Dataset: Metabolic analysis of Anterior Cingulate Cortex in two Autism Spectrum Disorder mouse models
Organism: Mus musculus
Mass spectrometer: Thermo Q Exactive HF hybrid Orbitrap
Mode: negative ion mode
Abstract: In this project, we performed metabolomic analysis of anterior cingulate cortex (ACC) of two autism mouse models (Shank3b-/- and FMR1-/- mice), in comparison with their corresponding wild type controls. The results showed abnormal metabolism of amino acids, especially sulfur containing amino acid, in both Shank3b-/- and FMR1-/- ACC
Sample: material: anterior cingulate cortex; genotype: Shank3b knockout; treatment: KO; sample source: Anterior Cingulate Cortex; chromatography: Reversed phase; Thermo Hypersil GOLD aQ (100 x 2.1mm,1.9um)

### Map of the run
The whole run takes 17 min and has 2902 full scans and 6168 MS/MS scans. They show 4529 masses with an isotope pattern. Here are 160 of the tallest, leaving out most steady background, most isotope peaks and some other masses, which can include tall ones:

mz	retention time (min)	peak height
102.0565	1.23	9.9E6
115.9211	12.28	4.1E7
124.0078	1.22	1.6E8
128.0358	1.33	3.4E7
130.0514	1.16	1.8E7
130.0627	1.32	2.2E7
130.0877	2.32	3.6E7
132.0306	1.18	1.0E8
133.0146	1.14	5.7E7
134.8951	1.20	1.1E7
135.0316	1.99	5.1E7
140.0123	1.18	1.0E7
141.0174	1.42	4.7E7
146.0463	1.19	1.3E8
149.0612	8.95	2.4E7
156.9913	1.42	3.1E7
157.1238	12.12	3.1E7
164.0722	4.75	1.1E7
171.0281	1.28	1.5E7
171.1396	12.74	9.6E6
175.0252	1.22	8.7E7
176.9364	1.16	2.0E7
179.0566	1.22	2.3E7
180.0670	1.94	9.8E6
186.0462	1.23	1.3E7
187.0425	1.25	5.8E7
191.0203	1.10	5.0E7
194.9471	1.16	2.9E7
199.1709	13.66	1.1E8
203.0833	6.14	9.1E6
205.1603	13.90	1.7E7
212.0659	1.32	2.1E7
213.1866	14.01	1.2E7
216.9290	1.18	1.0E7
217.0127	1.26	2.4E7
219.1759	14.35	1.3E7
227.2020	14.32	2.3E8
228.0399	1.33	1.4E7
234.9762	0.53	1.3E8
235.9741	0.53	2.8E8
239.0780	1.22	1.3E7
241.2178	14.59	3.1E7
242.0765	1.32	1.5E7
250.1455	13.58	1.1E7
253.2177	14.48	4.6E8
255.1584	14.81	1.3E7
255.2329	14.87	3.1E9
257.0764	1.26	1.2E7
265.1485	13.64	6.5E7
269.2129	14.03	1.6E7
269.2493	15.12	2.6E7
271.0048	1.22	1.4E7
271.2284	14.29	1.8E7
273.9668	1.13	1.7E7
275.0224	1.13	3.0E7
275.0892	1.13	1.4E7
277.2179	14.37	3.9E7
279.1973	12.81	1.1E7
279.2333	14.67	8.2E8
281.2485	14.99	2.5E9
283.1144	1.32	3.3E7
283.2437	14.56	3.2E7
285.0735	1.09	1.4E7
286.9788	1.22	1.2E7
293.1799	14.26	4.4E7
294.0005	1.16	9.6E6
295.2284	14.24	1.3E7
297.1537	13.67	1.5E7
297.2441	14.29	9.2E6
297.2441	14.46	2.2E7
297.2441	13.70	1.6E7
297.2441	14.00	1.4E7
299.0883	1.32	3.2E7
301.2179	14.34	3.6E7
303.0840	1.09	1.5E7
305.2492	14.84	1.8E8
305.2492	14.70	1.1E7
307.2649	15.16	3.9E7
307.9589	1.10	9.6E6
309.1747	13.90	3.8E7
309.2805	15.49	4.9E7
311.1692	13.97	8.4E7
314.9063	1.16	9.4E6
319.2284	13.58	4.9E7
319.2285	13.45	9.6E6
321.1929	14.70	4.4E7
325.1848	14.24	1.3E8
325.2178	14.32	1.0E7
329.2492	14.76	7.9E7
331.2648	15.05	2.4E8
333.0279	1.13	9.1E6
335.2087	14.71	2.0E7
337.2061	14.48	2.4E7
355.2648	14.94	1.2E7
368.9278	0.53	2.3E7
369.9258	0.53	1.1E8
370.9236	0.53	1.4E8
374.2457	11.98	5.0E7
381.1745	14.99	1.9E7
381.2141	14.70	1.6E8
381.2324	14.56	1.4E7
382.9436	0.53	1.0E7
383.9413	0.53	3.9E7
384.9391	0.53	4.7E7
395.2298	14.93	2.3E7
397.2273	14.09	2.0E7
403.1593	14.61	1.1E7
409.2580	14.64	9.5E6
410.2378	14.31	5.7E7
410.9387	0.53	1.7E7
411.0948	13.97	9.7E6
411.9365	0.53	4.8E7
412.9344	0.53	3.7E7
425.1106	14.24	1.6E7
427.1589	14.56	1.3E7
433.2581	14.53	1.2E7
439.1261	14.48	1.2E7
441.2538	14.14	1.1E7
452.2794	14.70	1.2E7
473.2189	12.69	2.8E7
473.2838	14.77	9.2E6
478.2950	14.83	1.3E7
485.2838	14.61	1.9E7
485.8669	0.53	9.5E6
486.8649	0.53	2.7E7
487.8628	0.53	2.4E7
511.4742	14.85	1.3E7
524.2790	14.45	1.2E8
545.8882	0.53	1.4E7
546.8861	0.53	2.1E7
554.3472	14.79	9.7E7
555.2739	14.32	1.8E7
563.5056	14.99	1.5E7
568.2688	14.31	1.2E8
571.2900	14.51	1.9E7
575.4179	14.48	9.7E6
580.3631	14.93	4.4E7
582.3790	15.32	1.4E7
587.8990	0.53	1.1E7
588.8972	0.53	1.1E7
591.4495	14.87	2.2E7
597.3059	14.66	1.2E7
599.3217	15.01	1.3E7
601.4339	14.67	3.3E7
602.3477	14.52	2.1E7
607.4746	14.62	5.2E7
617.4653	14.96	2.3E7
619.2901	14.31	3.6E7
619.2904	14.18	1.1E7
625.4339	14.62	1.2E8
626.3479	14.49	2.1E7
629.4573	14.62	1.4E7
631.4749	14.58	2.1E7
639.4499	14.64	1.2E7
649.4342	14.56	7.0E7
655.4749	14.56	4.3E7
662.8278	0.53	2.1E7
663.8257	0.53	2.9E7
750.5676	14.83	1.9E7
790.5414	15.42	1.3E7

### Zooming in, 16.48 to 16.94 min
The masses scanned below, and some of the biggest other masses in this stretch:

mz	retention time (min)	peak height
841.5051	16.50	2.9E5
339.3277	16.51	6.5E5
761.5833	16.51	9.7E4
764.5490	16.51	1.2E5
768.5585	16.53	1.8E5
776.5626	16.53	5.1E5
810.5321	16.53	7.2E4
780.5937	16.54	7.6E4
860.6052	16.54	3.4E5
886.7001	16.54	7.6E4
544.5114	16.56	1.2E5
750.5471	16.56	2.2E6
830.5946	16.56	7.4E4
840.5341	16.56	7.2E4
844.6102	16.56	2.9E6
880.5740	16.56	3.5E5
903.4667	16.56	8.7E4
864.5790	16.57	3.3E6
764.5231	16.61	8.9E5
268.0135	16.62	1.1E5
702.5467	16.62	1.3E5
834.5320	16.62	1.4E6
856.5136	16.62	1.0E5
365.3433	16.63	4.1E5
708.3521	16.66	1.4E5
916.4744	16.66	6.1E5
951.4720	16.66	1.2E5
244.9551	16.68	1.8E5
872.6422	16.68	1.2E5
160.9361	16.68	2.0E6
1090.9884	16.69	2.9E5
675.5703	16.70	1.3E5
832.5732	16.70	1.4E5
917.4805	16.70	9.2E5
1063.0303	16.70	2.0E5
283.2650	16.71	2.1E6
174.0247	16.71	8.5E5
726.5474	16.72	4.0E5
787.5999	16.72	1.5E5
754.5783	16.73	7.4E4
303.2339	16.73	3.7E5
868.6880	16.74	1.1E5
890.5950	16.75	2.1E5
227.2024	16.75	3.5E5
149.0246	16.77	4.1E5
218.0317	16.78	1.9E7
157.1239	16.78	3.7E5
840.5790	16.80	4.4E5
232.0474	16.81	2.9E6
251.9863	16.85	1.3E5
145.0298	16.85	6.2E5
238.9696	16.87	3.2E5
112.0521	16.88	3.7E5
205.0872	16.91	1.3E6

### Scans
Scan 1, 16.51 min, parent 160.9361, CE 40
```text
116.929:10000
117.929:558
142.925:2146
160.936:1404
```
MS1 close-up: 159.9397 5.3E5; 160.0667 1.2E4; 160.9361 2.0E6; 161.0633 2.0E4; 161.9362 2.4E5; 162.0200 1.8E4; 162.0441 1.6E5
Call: Likely inorganic or metal-containing ion.

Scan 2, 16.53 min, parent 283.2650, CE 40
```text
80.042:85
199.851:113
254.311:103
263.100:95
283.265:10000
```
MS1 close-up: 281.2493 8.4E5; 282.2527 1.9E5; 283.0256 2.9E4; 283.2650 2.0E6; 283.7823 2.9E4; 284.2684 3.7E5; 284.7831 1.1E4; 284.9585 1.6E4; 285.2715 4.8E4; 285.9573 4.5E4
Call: The ion is C18H35O2-. Possibly formed in the source.

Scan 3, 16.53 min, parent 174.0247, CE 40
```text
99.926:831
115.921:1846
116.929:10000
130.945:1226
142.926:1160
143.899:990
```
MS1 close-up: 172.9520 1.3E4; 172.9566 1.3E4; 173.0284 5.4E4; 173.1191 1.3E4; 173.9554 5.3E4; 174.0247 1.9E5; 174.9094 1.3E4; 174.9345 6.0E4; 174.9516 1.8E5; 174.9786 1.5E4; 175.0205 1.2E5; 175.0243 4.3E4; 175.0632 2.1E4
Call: Likely inorganic or metal-containing ion.

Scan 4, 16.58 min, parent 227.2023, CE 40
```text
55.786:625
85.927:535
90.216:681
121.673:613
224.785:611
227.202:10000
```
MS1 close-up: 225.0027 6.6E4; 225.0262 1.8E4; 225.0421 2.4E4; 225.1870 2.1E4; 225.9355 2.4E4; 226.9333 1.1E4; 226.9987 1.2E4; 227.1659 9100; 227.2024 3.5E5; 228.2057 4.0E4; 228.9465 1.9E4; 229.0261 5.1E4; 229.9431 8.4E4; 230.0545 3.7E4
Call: Ion formula probably C14H27O2-. A better scan would help confirm this.

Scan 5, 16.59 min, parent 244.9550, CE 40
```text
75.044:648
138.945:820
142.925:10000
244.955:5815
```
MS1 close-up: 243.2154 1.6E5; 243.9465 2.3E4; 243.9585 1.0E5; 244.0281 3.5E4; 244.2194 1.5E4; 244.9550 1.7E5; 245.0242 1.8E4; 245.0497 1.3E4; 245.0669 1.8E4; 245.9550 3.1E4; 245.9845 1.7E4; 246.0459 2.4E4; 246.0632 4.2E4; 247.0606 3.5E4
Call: Likely inorganic or metal-containing ion. A better scan would help confirm this.

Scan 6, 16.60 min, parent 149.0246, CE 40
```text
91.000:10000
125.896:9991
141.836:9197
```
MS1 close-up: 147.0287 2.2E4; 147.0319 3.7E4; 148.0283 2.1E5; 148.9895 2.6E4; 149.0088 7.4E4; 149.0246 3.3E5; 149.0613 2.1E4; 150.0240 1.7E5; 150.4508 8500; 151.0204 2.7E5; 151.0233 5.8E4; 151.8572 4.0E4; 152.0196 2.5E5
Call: Ion formula probably C8H5O3-.

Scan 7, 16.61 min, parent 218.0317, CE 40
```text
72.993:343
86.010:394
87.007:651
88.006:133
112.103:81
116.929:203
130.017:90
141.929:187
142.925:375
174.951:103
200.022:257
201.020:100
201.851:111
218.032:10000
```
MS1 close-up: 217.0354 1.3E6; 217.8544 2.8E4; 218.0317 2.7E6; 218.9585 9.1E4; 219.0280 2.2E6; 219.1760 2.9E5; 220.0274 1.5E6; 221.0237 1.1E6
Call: Likely inorganic or metal-containing ion. A better scan would help confirm this.

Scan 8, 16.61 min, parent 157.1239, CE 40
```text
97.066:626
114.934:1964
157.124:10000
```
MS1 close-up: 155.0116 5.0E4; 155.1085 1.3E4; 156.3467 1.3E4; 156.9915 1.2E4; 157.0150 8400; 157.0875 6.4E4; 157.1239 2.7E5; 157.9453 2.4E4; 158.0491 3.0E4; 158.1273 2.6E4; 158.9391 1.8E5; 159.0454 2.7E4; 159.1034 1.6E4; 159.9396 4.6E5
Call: Ion C9H17O2-, likely [M-H]- of C9H18O2; structure open.

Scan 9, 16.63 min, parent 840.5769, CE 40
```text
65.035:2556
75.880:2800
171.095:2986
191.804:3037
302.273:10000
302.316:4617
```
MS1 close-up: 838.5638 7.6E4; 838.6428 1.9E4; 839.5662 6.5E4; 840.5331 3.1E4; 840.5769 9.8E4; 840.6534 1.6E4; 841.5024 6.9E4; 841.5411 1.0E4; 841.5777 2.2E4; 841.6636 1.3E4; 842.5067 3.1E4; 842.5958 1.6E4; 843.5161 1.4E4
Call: The ion is C46H83NO10P-. A better scan would help confirm this. Much of the strong signal is not assigned to this ion.

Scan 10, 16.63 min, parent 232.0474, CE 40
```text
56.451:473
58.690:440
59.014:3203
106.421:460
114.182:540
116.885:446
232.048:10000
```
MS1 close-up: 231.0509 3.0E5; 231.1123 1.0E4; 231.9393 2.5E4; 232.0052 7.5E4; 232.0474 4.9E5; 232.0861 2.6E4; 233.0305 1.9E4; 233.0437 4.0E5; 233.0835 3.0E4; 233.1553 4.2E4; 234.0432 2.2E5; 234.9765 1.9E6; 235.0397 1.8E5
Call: Ion formula probably C8H10NO7-. A better scan would help confirm this.
Annotated peaks:
  232.048 = C8H10NO7- (precursor)
  59.014 = C2H3O2-
Structure candidates for C8H11NO7 [M-H]-, most likely first:
  2,3-diacetyloxy-4-amino-4-oxobutanoic acid, CC(=O)OC(C(N)=O)C(OC(C)=O)C(=O)O, p=14%
  CC(=O)OC1COC2C(O[N+](=O)[O-])COC12, p=3%
  something else, p=83%

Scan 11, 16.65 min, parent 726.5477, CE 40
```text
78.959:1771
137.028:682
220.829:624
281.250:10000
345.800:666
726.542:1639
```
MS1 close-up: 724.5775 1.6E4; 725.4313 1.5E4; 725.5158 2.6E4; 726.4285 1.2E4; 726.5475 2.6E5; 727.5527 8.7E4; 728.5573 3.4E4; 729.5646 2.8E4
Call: Ion formula probably C41H77NO7P-.
Annotated peaks:
  726.542 = C41H77NO7P- (precursor)
  281.250 = C18H33O2-
  78.959 = O3P-

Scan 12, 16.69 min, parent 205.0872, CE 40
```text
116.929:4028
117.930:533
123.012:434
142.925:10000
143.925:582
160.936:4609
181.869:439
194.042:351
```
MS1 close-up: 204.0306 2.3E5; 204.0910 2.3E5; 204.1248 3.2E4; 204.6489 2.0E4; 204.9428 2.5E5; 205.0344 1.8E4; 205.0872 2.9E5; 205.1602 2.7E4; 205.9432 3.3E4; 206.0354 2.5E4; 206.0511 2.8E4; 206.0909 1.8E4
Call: Likely inorganic or metal-containing ion. The spectrum may be mixed.

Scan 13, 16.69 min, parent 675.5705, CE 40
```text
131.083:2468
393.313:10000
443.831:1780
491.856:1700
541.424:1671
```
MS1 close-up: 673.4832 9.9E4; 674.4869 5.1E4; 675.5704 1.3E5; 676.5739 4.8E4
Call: Ion formula probably C41H75N2O5-.
Annotated peaks:
  393.313 = C23H41N2O3-
  131.083 = C5H11N2O2-
Structure candidates for C41H76N2O5 [M-H]-, most likely first:
  CCCCCCCCC=CCCCCCCCC(=O)OC(C=CCCCCCCCC)CCCCCCC(=O)NC(CCCN)C(=O)O, p=24%
  something else, p=76%

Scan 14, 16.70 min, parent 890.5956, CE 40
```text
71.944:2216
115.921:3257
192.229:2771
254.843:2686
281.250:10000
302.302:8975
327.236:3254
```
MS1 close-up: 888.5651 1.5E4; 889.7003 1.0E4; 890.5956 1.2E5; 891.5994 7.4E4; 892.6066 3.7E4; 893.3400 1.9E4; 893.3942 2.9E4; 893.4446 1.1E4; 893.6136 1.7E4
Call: The ion is C50H85NO10P-. A better scan would help confirm this. Much of the strong signal is not assigned to this ion.

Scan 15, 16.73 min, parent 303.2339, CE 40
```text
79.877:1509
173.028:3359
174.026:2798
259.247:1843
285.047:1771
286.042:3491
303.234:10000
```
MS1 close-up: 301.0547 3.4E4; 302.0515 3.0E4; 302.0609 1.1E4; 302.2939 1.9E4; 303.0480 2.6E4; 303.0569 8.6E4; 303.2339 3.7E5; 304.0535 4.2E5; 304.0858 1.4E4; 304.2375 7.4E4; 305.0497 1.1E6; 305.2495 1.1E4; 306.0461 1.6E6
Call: Ion formula probably C20H31O2-. Possibly formed in the source.

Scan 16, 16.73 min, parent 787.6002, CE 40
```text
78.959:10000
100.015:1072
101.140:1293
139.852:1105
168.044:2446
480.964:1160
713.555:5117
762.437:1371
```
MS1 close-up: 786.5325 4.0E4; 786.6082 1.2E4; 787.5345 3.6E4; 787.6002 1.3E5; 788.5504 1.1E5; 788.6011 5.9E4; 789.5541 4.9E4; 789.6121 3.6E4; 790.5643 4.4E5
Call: [M+CH3COO]- of SM 36:2;O2, C41H81N2O6P.
Annotated peaks:
  168.044 = C4H11NO4P-
  78.959 = O3P-

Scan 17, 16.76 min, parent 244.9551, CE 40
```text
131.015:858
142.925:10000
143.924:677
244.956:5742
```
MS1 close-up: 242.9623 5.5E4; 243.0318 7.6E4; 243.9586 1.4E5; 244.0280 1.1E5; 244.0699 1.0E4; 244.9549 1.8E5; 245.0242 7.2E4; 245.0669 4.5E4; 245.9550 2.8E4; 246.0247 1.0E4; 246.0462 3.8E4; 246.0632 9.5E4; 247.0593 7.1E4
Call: Likely inorganic or metal-containing ion.

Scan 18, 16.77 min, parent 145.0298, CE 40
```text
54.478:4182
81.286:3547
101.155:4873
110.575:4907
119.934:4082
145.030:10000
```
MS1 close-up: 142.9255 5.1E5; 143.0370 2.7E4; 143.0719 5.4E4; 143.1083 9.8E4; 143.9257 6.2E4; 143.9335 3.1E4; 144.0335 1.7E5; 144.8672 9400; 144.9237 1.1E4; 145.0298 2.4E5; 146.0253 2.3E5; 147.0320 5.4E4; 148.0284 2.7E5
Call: Ion formula probably C9H5O2-. A better scan would help confirm this. Much of the strong signal is not assigned to this ion.

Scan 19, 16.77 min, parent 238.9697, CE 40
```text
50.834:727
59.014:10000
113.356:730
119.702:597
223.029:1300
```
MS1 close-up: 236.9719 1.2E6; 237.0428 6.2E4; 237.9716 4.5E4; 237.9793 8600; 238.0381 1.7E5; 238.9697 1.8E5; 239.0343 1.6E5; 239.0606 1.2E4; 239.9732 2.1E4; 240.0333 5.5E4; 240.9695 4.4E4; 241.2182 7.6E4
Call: Ion formula probably C6H7O6S2-. A better scan would help confirm this. The spectrum may be mixed.
Annotated peaks:
  59.014 = C2H3O2-

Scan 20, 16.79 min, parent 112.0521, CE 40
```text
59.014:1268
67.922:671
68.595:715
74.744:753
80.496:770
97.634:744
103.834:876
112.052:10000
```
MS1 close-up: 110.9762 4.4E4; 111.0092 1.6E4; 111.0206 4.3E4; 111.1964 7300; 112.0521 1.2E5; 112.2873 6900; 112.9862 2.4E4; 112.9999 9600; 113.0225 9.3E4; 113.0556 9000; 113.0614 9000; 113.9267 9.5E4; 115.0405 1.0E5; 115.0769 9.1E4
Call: Ion formula probably C4H6N3O-. A better scan would help confirm this.

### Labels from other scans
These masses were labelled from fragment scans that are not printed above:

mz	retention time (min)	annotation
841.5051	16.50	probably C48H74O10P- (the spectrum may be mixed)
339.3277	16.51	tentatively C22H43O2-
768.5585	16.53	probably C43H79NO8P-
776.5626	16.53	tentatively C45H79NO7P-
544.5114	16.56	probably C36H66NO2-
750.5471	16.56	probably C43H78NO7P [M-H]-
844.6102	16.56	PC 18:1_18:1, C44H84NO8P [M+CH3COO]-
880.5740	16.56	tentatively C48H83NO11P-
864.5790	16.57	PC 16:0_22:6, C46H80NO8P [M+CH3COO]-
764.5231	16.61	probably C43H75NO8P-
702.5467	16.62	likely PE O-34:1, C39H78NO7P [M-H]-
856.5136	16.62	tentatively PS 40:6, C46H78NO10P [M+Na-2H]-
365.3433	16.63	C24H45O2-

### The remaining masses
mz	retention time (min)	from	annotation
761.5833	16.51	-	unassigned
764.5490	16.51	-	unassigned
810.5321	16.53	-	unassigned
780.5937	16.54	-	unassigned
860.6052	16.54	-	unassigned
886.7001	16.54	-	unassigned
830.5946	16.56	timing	probably [M+HCOO]- of the molecule that gives 844.6102 (PC 18:1_18:1)
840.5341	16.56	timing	probably [M+Cl]- of the molecule that gives 864.5790 (PC 16:0_22:6)
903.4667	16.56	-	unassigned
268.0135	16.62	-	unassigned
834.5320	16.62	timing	probably [M-H]- of the molecule that gives 856.5136 (tentatively PS 40:6)
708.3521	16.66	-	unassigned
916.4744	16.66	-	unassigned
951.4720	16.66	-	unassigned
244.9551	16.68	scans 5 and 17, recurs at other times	probably an inorganic or metal-containing ion (perhaps background, or a peak's tail)
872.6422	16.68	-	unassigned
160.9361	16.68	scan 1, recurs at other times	probably an inorganic or metal-containing ion (perhaps background, or a peak's tail)
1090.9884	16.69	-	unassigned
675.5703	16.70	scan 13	tentatively C41H75N2O5-
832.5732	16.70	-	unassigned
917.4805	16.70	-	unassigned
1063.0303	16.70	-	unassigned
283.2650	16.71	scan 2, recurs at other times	probably C18H35O2- (perhaps background, or a peak's tail)
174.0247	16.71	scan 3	probably an inorganic or metal-containing ion
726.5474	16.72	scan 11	tentatively C41H77NO7P-
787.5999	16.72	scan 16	SM 36:2;O2, C41H81N2O6P [M+CH3COO]-
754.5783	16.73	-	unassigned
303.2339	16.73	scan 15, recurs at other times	tentatively C20H31O2- (perhaps background, or a peak's tail)
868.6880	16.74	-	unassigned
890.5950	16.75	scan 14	probably C50H85NO10P- (the spectrum may be mixed)
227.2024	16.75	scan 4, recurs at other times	tentatively C14H27O2- (perhaps background, or a peak's tail)
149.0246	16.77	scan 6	tentatively C8H5O3-
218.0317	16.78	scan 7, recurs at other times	probably an inorganic or metal-containing ion (perhaps background, or a peak's tail)
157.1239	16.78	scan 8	probably C9H18O2 [M-H]-
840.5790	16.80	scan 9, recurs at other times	probably C46H83NO10P- (the spectrum may be mixed) (perhaps background, or a peak's tail)
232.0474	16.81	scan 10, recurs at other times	tentatively C8H10NO7- (perhaps background, or a peak's tail)
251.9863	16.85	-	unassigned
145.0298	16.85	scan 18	tentatively C9H5O2- (the spectrum may be mixed)
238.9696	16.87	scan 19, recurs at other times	tentatively C6H7O6S2- (the spectrum may be mixed) (perhaps background, or a peak's tail)
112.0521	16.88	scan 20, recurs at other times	tentatively C4H6N3O- (perhaps background, or a peak's tail)
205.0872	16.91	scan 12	probably an inorganic or metal-containing ion

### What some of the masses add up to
- At 16.56 min, 2 masses probably come from one molecule, PC 18:1_18:1 (C44H84NO8P): 844.6102 [M+CH3COO]- and 830.5946 [M+HCOO]-.
- At 16.57 min, 2 masses probably come from one molecule, PC 16:0_22:6 (C46H80NO8P): 864.5790 [M+CH3COO]- and 840.5341 [M+Cl]-.
- At 16.62 min, 2 masses probably come from one molecule, tentatively PS 40:6 (C46H78NO10P): 856.5136 [M+Na-2H]- and 834.5320 [M-H]-.